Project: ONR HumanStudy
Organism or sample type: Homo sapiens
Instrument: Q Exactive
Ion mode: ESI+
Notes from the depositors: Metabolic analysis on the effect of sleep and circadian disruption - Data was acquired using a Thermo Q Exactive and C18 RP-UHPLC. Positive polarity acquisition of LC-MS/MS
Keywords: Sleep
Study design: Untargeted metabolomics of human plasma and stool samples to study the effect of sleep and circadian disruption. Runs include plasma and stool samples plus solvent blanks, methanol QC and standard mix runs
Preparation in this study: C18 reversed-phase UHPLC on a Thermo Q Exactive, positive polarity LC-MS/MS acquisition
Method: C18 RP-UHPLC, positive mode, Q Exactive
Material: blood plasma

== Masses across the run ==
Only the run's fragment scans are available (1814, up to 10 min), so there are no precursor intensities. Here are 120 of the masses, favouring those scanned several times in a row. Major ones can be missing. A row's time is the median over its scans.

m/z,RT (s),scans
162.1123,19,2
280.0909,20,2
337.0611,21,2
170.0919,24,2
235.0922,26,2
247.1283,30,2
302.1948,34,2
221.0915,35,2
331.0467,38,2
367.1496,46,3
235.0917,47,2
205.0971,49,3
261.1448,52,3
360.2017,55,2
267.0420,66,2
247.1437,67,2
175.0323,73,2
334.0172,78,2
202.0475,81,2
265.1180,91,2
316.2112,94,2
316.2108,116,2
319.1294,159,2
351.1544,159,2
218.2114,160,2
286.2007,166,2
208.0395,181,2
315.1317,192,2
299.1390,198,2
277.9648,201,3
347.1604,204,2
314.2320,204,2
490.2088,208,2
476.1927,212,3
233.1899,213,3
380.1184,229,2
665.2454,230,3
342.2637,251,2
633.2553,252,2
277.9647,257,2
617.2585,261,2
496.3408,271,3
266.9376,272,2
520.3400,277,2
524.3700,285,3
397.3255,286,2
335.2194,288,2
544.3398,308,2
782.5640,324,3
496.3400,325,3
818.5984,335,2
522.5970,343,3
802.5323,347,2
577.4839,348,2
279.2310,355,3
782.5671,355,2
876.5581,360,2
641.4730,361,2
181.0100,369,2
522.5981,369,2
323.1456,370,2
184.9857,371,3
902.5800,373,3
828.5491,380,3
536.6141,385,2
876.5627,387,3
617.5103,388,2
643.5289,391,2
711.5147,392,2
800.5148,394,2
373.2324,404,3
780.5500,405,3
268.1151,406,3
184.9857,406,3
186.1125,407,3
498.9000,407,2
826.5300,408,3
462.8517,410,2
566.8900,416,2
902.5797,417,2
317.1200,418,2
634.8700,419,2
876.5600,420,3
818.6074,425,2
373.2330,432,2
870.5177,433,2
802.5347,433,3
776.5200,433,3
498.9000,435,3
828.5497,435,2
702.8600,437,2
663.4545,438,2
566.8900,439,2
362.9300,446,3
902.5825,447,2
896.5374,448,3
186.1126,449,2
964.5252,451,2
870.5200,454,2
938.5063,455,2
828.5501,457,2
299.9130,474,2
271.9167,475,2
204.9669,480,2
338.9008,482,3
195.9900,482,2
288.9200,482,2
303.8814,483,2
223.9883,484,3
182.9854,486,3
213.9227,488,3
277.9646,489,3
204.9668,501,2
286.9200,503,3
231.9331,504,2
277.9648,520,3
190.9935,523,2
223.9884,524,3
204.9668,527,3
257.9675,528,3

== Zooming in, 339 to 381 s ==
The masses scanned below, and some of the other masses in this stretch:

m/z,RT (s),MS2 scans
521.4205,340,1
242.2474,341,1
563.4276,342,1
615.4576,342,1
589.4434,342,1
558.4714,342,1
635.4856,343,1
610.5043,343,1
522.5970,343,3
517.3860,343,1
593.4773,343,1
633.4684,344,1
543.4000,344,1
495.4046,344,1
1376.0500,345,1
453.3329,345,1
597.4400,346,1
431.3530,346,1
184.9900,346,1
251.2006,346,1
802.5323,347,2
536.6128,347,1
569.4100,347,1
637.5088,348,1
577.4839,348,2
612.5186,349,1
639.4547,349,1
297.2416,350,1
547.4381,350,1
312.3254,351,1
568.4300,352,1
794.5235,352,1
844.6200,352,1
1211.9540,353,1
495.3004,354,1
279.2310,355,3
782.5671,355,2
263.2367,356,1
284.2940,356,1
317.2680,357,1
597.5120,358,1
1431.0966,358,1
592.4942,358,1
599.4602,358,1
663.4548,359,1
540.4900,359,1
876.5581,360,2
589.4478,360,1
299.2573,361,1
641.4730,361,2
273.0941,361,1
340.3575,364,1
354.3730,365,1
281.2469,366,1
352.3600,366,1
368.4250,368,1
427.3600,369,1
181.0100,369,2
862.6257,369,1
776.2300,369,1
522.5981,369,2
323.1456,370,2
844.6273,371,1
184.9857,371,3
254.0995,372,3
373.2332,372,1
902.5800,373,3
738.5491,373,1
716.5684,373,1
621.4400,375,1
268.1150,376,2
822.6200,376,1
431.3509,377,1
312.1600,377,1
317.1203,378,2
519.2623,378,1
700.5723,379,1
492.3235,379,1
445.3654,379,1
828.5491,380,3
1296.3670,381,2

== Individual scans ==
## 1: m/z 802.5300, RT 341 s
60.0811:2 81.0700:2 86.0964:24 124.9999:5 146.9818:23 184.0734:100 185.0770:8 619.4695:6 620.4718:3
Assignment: Best ion formula, uncertain: C44H78NNaO8P+. Class: Glycerophospholipids.
Peaks:
- 86.0964: C5H12N+
- 146.9818: C2H5NaO4P+

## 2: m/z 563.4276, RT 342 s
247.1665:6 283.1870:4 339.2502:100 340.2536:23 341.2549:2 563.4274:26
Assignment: Best ion formula, uncertain: C32H60NaO6+.
Peaks:
- 247.1665: C14H24NaO2+
- 339.2502: C18H36NaO4+
- 563.4274: C32H60NaO6+ precursor

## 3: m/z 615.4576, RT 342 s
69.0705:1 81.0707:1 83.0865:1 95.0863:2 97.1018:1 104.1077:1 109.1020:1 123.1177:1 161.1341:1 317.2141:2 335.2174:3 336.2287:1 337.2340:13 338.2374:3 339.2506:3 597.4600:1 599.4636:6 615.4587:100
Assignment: Best ion formula, uncertain: C36H64NaO6+. This ion alone may not settle the call.
Peaks:
- 69.0705: C5H9+
- 81.0707: C6H9+
- 83.0865: C6H11+
- 95.0863: C7H11+
- 97.1018: C7H13+
- 109.1020: C8H13+
- 123.1177: C9H15+
- 335.2174: C18H32NaO4+
- 337.2340: C18H34NaO4+
- 615.4587: C36H64NaO6+ precursor

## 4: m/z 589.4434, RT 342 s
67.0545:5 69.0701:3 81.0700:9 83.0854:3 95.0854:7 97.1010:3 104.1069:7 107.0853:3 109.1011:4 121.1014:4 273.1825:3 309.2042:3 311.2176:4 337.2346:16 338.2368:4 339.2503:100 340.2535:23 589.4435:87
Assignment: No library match. No confident formula. By mass alone: 104.1069 C5H14NO+, 95.0854 C7H11+, 81.0700 C6H9+, 67.0545 C5H7+.

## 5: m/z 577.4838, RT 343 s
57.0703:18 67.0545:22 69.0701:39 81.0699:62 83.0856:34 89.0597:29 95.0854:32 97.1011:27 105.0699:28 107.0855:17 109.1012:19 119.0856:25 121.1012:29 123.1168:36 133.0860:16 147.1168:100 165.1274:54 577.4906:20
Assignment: A weak lead: FA 36:3;O4, C36H66O6, [M+H-H2O]+. This scan alone may not settle the call.
Peaks:
- 57.0703: C4H9+
- 67.0545: C5H7+
- 69.0701: C5H9+
- 81.0699: C6H9+
- 83.0856: C6H11+
- 95.0854: C7H11+
- 97.1011: C7H13+
- 105.0699: C8H9+
- 107.0855: C8H11+
- 109.1012: C8H13+
- 119.0856: C9H11+
- 121.1012: C9H13+
- 123.1168: C9H15+
- 147.1168: C11H15+
- 165.1274: C11H17O+

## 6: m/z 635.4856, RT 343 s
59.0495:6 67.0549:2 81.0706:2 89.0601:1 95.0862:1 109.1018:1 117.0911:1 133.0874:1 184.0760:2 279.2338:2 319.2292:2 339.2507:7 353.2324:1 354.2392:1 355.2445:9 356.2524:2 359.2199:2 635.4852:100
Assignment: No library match. No confident formula. By mass alone: 109.1018 C8H13+, 95.0862 C7H11+, 89.0601 C4H9O2+, 81.0706 C6H9+, 67.0549 C5H7+, 59.0495 C3H7O+.

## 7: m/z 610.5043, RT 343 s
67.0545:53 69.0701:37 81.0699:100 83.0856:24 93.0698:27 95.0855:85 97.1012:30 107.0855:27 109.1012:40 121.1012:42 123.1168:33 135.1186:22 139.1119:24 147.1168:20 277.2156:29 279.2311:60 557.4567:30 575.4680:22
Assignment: A weak lead: FA 36:4;O4, C36H64O6, [M+NH4]+.
Peaks:
- 67.0545: C5H7+
- 69.0701: C5H9+
- 81.0699: C6H9+
- 83.0856: C6H11+
- 93.0698: C7H9+
- 95.0855: C7H11+
- 97.1012: C7H13+
- 107.0855: C8H11+
- 109.1012: C8H13+
- 121.1012: C9H13+
- 123.1168: C9H15+
- 139.1119: C9H15O+
- 147.1168: C11H15+
- 277.2156: C18H29O2+
- 279.2311: C18H31O2+
- 557.4567: C36H61O4+ loss of 2 H2O + NH3
- 575.4680: C36H63O5+ loss of H2O + NH3

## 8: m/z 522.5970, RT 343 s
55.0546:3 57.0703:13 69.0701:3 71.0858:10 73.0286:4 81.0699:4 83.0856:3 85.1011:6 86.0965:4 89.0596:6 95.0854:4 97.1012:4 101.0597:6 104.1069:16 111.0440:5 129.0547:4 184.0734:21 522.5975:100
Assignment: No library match. No confident formula. By mass alone: 104.1069 C5H14NO+, 97.1012 C7H13+, 95.0854 C7H11+, 89.0596 C4H9O2+, 86.0965 C5H12N+, 85.1011 C6H13+, 83.0856 C6H11+, 81.0699 C6H9+, 73.0286 C3H5O2+, 71.0858 C5H11+, 69.0701 C5H9+, 57.0703 C4H9+, 55.0546 C4H7+.

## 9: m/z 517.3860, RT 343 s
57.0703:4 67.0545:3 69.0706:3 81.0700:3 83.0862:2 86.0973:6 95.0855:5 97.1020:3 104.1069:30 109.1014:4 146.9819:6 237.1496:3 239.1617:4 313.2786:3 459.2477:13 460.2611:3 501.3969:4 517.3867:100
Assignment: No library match. No confident formula. By mass alone: 109.1014 C8H13+, 104.1069 C5H14NO+, 97.1020 C7H13+, 95.0855 C7H11+, 86.0973 C5H12N+, 83.0862 C6H11+, 81.0700 C6H9+, 69.0706 C5H9+, 67.0545 C5H7+, 57.0703 C4H9+.

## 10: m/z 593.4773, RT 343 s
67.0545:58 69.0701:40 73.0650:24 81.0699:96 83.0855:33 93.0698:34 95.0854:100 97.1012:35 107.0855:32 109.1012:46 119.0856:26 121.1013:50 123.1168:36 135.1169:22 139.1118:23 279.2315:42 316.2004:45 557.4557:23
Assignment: Elutes with scan 7, and the two masses fit one molecule, C36H64O6, as [M+NH4]+ there and [M+H]+ here. So this ion is probably C36H65O6+.
Peaks:
- 67.0545: C5H7+
- 69.0701: C5H9+
- 73.0650: C4H9O+
- 81.0699: C6H9+
- 83.0855: C6H11+
- 93.0698: C7H9+
- 95.0854: C7H11+
- 97.1012: C7H13+
- 107.0855: C8H11+
- 109.1012: C8H13+
- 119.0856: C9H11+
- 121.1013: C9H13+
- 123.1168: C9H15+
- 135.1169: C10H15+
- 139.1118: C9H15O+
- 279.2315: C18H31O2+
- 557.4557: C36H61O4+ loss of 2 H2O

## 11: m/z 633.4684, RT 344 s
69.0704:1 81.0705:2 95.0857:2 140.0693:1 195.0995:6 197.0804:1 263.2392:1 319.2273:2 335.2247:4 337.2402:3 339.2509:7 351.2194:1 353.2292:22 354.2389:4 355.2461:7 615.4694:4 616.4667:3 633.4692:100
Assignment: Best ion formula, uncertain: C36H66NaO7+. This scan alone may not settle the call.
Possible structures for C36H66O7 [M+Na]+ (probability):
- CCCCCCC(O)CC=CCCCCCCCC(=O)OOOC(=O)CCCCCCCC=CCC(O)CCCCCC 6%
- CCCCCC=CCC(O)C(O)CCCCCCCC(=O)OOC(=O)CCCCCCCC=CCC(O)CCCCCC (in silico) 4%
- not listed 90%
Peaks:
- 69.0704: C5H9+
- 81.0705: C6H9+
- 95.0857: C7H11+
- 195.0995: C9H16NaO3+
- 197.0804: C10H13O4+
- 319.2273: C20H31O3+
- 353.2292: C18H34NaO5+
- 616.4667: C36H65NaO6+•
- 633.4692: C36H66NaO7+ precursor

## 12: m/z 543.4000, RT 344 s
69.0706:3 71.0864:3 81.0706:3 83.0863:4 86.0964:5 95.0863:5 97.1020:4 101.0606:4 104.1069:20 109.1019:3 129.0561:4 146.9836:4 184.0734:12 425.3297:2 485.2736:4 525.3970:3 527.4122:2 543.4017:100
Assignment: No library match. No confident formula. By mass alone: 109.1019 C8H13+, 104.1069 C5H14NO+, 101.0606 C5H9O2+, 97.1020 C7H13+, 95.0863 C7H11+, 86.0964 C5H12N+, 83.0863 C6H11+, 81.0706 C6H9+, 71.0864 C5H11+, 69.0706 C5H9+.

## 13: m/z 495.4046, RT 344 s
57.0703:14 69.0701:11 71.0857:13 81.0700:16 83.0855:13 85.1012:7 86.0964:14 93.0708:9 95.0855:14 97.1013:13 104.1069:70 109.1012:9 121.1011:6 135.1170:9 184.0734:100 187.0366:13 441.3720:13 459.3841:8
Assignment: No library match. No confident formula. Neutral losses: 3 H2O to 441.3720. By mass alone: 135.1170 C10H15+, 121.1011 C9H13+, 109.1012 C8H13+, 104.1069 C5H14NO+, 97.1013 C7H13+, 95.0855 C7H11+, 93.0708 C7H9+, 86.0964 C5H12N+, 85.1012 C6H13+, 83.0855 C6H11+, 81.0700 C6H9+, 71.0857 C5H11+, 69.0701 C5H9+, 57.0703 C4H9+.

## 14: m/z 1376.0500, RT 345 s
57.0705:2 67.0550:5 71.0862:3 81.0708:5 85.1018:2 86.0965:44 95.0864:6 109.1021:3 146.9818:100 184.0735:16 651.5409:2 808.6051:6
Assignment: Ion formula C76H149N2O14P2+; adduct and structure open. This ion alone may not settle the call. Some main peaks are unassigned, so the spectrum may be mixed.

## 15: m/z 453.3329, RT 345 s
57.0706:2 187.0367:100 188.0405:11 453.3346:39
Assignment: Best ion formula, uncertain: C23H50O6P+. Possibly formed in the source.
Peaks:
- 187.0367: C4H12O6P+
- 453.3346: C23H50O6P+ precursor

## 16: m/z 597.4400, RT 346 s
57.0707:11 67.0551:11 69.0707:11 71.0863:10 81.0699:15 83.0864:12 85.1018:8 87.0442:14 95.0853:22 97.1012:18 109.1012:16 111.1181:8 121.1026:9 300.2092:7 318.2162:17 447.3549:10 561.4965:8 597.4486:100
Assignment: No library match. No confident formula. By mass alone: 109.1012 C8H13+, 97.1012 C7H13+, 95.0853 C7H11+, 87.0442 C4H7O2+, 85.1018 C6H13+, 83.0864 C6H11+, 81.0699 C6H9+, 71.0863 C5H11+, 69.0707 C5H9+, 67.0551 C5H7+, 57.0707 C4H9+.

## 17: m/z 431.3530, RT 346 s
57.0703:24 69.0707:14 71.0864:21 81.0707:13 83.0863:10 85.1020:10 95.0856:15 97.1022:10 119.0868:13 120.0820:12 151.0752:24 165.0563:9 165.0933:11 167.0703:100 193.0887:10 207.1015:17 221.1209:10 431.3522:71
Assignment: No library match. No confident formula. By mass alone: 97.1022 C7H13+, 95.0856 C7H11+, 85.1020 C6H13+, 83.0863 C6H11+, 81.0707 C6H9+, 71.0864 C5H11+, 69.0707 C5H9+, 57.0703 C4H9+.

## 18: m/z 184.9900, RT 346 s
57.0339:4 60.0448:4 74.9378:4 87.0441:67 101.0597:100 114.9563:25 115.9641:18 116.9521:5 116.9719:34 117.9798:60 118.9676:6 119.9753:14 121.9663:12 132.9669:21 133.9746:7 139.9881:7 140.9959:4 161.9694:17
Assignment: Reads as inorganic or metal-containing ion.

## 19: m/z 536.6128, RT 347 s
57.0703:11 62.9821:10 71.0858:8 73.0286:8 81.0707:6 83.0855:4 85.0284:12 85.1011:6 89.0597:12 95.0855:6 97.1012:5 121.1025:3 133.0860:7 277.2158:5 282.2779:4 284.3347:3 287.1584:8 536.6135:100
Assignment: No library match. No confident formula. By mass alone: 97.1012 C7H13+, 95.0855 C7H11+, 89.0597 C4H9O2+, 85.1011 C6H13+, 85.0284 C4H5O2+, 83.0855 C6H11+, 81.0707 C6H9+, 73.0286 C3H5O2+, 71.0858 C5H11+, 57.0703 C4H9+.

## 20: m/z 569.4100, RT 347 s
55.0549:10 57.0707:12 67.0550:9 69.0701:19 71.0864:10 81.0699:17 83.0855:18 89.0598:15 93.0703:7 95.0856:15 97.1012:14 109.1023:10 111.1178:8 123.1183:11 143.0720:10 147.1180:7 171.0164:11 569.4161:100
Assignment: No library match. No confident formula. By mass alone: 111.1178 C8H15+, 97.1012 C7H13+, 95.0856 C7H11+, 93.0703 C7H9+, 89.0598 C4H9O2+, 83.0855 C6H11+, 81.0699 C6H9+, 71.0864 C5H11+, 69.0701 C5H9+, 67.0550 C5H7+, 57.0707 C4H9+, 55.0549 C4H7+.

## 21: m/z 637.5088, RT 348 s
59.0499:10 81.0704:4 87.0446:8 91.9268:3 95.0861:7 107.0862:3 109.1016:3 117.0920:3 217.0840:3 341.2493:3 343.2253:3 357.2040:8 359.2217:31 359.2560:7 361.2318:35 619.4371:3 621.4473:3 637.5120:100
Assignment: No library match. No confident formula. By mass alone: 117.0920 C6H13O2+, 109.1016 C8H13+, 107.0862 C8H11+, 95.0861 C7H11+, 87.0446 C4H7O2+, 81.0704 C6H9+, 59.0499 C3H7O+.

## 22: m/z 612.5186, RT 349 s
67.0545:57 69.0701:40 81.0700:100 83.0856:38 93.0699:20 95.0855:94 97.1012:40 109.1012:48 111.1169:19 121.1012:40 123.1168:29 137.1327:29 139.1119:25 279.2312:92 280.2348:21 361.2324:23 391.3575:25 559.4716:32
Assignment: Comes out with scan 5, and together they fit one molecule, C36H66O6, as [M+H-H2O]+ there and [M+NH4]+ here. Probably FA 36:3;O4, C36H66O6, as [M+NH4]+.
Peaks:
- 67.0545: C5H7+
- 69.0701: C5H9+
- 81.0700: C6H9+
- 83.0856: C6H11+
- 93.0699: C7H9+
- 95.0855: C7H11+
- 97.1012: C7H13+
- 109.1012: C8H13+
- 111.1169: C8H15+
- 121.1012: C9H13+
- 123.1168: C9H15+
- 137.1327: C10H17+
- 139.1119: C9H15O+
- 279.2312: C18H31O2+
- 391.3575: C26H47O2+
- 559.4716: C36H63O4+ loss of 2 H2O + NH3

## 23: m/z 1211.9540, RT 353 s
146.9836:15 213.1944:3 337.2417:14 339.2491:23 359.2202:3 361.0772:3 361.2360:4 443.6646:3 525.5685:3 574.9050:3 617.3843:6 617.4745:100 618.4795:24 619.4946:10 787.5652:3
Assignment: Comes out with scan 22, and the two masses fit one molecule, C36H66O6, as [M+NH4]+ there and [2M+Na]+ here. The ion is then C72H132NaO12+.

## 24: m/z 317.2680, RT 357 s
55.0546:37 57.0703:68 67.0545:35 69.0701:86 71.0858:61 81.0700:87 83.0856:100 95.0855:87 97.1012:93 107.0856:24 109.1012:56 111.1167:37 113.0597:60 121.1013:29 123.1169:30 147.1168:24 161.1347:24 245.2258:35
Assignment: Level 3: C18H36O4 | [M+H]+ | 9,10-Dihydroxystearic acid or isomer | CCCCCCCCC(O)C(O)CCCCCCCC(=O)O In shorthand, FA 18:0;O2. Chain, branch and double-bond positions are not determined.
Peaks:
- 55.0546: C4H7+
- 57.0703: C4H9+
- 67.0545: C5H7+
- 69.0701: C5H9+
- 71.0858: C5H11+
- 81.0700: C6H9+
- 83.0856: C6H11+
- 95.0855: C7H11+
- 97.1012: C7H13+
- 109.1012: C8H13+

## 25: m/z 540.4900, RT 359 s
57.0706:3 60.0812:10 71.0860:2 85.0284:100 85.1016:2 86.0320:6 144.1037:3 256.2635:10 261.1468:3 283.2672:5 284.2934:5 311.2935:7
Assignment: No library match. No confident formula. By mass alone: 85.0284 C4H5O2+, 60.0812 C3H10N+.

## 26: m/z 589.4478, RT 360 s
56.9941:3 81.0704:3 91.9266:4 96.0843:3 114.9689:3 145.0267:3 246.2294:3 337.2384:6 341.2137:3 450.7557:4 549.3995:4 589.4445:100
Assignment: Best ion formula, uncertain: C36H61O6+. This scan alone may not settle the call.

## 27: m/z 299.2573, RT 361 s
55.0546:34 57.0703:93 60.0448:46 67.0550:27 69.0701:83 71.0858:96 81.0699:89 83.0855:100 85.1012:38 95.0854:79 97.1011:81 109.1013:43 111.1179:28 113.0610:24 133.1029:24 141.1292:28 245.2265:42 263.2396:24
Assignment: Comes out with scan 24, and the two masses fit one molecule, C18H36O4, as [M+H]+ there and [M+H-H2O]+ here. The ion is then C18H35O3+.
Possible structures for C18H34O3 [M+H]+ (probability):
- 9-Oxooctadecanoic acid, CCCCCCCCCC(=O)CCCCCCCC(=O)O 46%
- 10-Oxooctadecanoic acid, CCCCCCCCC(=O)CCCCCCCCC(=O)O 5%
- FA 18:1+1O, CCCCCCCCC1OC1CCCCCCCC(=O)O 4%
- not listed 45%
Peaks:
- 55.0546: C4H7+
- 57.0703: C4H9+
- 67.0550: C5H7+
- 69.0701: C5H9+
- 71.0858: C5H11+
- 81.0699: C6H9+
- 83.0855: C6H11+
- 85.1012: C6H13+
- 95.0854: C7H11+
- 97.1011: C7H13+
- 109.1013: C8H13+ loss of C10H22O3
- 111.1179: C8H15+ loss of C10H20O3
- 245.2265: C18H29+ loss of 3 H2O

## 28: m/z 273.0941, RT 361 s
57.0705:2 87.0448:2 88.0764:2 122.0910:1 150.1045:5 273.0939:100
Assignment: Best ion formula, uncertain: C10H18NaO7+. This ion alone may not settle the call.
Peaks:
- 57.0705: C4H9+
- 87.0448: C4H7O2+ loss of C6H11NaO5
- 273.0939: C10H18NaO7+ precursor

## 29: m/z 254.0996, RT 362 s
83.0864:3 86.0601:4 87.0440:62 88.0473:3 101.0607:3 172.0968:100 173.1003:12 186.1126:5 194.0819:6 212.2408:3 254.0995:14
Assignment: Tentatively 2-[acetyl(2-acetyloxyethyl)amino]ethyl acetate, CC(=O)OCCN(CCOC(C)=O)C(C)=O (C10H17NO5, [M+Na]+). Class: Carboxylic acids and derivatives.
Possible structures for C10H17NO5 [M+Na]+ (probability):
- 2-[acetyl(2-acetyloxyethyl)amino]ethyl acetate, CC(=O)OCCN(CCOC(C)=O)C(C)=O 65%
- not listed 35%
Peaks:
- 87.0440: C4H7O2+ loss of C6H10NNaO3
- 172.0968: C8H14NO3+ loss of C2H3NaO2
- 186.1126: C9H16NO3+ loss of CHNaO2
- 194.0819: C10H12NO3+
- 254.0995: C10H17NNaO5+ precursor

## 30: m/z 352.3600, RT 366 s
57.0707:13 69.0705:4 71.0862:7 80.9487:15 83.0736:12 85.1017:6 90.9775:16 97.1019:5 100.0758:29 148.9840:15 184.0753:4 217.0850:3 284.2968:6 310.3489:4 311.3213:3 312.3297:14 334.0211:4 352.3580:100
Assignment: Best ion formula, uncertain: C23H46NO+. This scan alone may not settle the call.

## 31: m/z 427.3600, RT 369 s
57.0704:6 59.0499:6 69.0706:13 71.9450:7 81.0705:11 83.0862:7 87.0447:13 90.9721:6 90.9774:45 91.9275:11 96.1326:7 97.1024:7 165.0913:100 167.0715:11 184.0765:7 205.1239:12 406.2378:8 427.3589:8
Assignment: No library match. No confident formula. By mass alone: 87.0447 C4H7O2+, 83.0862 C6H11+, 81.0705 C6H9+, 69.0706 C5H9+, 59.0499 C3H7O+, 57.0704 C4H9+.

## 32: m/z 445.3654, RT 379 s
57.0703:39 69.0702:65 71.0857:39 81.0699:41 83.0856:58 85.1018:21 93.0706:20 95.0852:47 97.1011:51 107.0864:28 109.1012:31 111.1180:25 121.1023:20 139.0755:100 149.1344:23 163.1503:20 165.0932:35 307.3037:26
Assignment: Ion formula C29H49O3+; adduct and structure open.
Possible structures for C29H48O3 [M+H]+ (probability):
- CC(=CC(=O)c1c(C)c(O)c(C)c(C)c1O)CCCC(C)CCCC(C)CCCC(C)C 6%
- CC(=CCC1=C(C)C(=O)C2(C)OC2(C)C1=O)CCCC(C)CCCC(C)CCCC(C)C 3%
- Cc1c(C)c2c(c(C=O)c1O)CCC(C)(CCCC(C)CCCC(C)CCCC(C)C)O2 3%
- Cc1cc2c(c(C)c1O)C(=O)CC(C)(CCCC(C)CCCC(C)CCCCC(C)C)O2 (in silico) 3%
- not listed 85%
Peaks:
- 57.0703: C4H9+
- 69.0702: C5H9+
- 71.0857: C5H11+
- 81.0699: C6H9+
- 83.0856: C6H11+
- 85.1018: C6H13+
- 93.0706: C7H9+
- 95.0852: C7H11+
- 97.1011: C7H13+
- 107.0864: C8H11+
- 109.1012: C8H13+
- 139.0755: C8H11O2+

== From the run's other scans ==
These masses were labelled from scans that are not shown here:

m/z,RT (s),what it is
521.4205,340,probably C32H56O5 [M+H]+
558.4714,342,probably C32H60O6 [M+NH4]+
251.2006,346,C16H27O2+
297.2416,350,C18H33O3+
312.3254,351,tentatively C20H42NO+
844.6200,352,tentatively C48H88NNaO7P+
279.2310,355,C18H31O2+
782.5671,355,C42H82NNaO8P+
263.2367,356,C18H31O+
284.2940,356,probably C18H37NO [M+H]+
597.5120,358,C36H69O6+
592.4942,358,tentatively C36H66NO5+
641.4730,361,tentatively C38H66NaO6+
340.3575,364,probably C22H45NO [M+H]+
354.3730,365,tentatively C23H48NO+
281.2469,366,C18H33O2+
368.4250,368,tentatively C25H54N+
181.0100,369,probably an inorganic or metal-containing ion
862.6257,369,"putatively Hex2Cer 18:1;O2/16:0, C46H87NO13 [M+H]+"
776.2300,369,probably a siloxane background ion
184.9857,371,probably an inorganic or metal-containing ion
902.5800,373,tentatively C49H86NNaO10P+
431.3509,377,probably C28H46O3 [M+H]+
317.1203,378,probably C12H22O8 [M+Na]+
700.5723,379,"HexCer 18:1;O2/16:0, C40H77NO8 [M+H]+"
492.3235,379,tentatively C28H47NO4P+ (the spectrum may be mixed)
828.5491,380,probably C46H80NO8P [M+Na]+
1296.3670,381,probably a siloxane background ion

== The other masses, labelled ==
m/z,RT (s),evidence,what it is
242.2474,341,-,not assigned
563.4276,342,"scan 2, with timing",probably [M+Na]+ of the molecule that gives 558.4714 (C32H60O6)
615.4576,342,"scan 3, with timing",probably [M+Na]+ of the molecule that gives 610.5043 (tentatively FA 36:4;O4)
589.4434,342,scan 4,not assigned
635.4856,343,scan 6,not assigned
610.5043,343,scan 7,"tentatively FA 36:4;O4, C36H64O6 [M+NH4]+"
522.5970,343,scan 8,not assigned
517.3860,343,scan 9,not assigned
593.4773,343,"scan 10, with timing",probably [M+H]+ of the molecule that gives 610.5043 (tentatively FA 36:4;O4)
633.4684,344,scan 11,tentatively C36H66NaO7+
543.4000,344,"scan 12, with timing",probably [M+Na]+ of the molecule that gives 521.4205 (C32H56O5)
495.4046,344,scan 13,not assigned
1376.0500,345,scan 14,probably C76H149N2O14P2+ (the spectrum may be mixed)
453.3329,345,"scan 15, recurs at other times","tentatively C23H50O6P+ (perhaps background, or a peak's tail)"
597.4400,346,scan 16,not assigned
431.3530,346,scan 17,not assigned
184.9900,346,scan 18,probably an inorganic or metal-containing ion
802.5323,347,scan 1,tentatively C44H78NNaO8P+
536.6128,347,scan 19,not assigned
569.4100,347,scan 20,not assigned
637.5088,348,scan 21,not assigned
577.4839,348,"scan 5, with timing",probably [M+H-H2O]+ of the molecule that gives 612.5186 (likely FA 36:3;O4)
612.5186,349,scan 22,"likely FA 36:3;O4, C36H66O6 [M+NH4]+"
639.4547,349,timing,probably [M+2Na-H]+ of the molecule that gives 612.5186 (likely FA 36:3;O4)
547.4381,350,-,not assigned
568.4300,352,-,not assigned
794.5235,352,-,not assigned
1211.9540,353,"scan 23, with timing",probably [2M+Na]+ of the molecule that gives 612.5186 (likely FA 36:3;O4)
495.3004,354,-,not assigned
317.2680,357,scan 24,"tentatively 9,10-Dihydroxystearic acid or an isomer, C18H36O4 [M+H]+"
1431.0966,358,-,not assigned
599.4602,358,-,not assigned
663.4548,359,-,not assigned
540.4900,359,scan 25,not assigned
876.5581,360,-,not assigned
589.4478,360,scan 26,tentatively C36H61O6+
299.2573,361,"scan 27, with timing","probably [M+H-H2O]+ of the molecule that gives 317.2680 (tentatively 9,10-Dihydroxystearic acid or an isomer)"
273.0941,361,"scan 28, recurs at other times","tentatively C10H18NaO7+ (perhaps background, or a peak's tail)"
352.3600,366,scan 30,tentatively C23H46NO+
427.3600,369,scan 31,not assigned
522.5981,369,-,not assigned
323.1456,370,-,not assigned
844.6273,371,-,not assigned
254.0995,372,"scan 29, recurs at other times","tentatively 2-[acetyl(2-acetyloxyethyl)amino]ethyl acetate, C10H17NO5 [M+Na]+, usually a lab contaminant (perhaps background, or a peak's tail)"
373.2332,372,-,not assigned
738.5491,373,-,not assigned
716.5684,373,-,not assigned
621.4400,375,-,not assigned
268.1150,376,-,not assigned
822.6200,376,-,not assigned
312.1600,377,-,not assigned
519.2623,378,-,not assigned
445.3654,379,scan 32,C29H49O3+

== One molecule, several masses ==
- At 340 s, 2 masses probably come from one molecule, C32H56O5: 521.4205 [M+H]+ and 543.4000 [M+Na]+.
- At 342 s, 2 masses probably come from one molecule, C32H60O6: 558.4714 [M+NH4]+ and 563.4276 [M+Na]+.
- At 343 s, 3 masses probably come from one molecule, tentatively FA 36:4;O4 (C36H64O6): 610.5043 [M+NH4]+, 593.4773 [M+H]+ and 615.4576 [M+Na]+.
- At 349 s, 4 masses probably come from one molecule, likely FA 36:3;O4 (C36H66O6): 612.5186 [M+NH4]+, 577.4839 [M+H-H2O]+, 639.4547 [M+2Na-H]+ and 1211.9540 [2M+Na]+.
- At 357 s, 2 masses probably come from one molecule, tentatively 9,10-Dihydroxystearic acid or an isomer (C18H36O4): 317.2680 [M+H]+ and 299.2573 [M+H-H2O]+.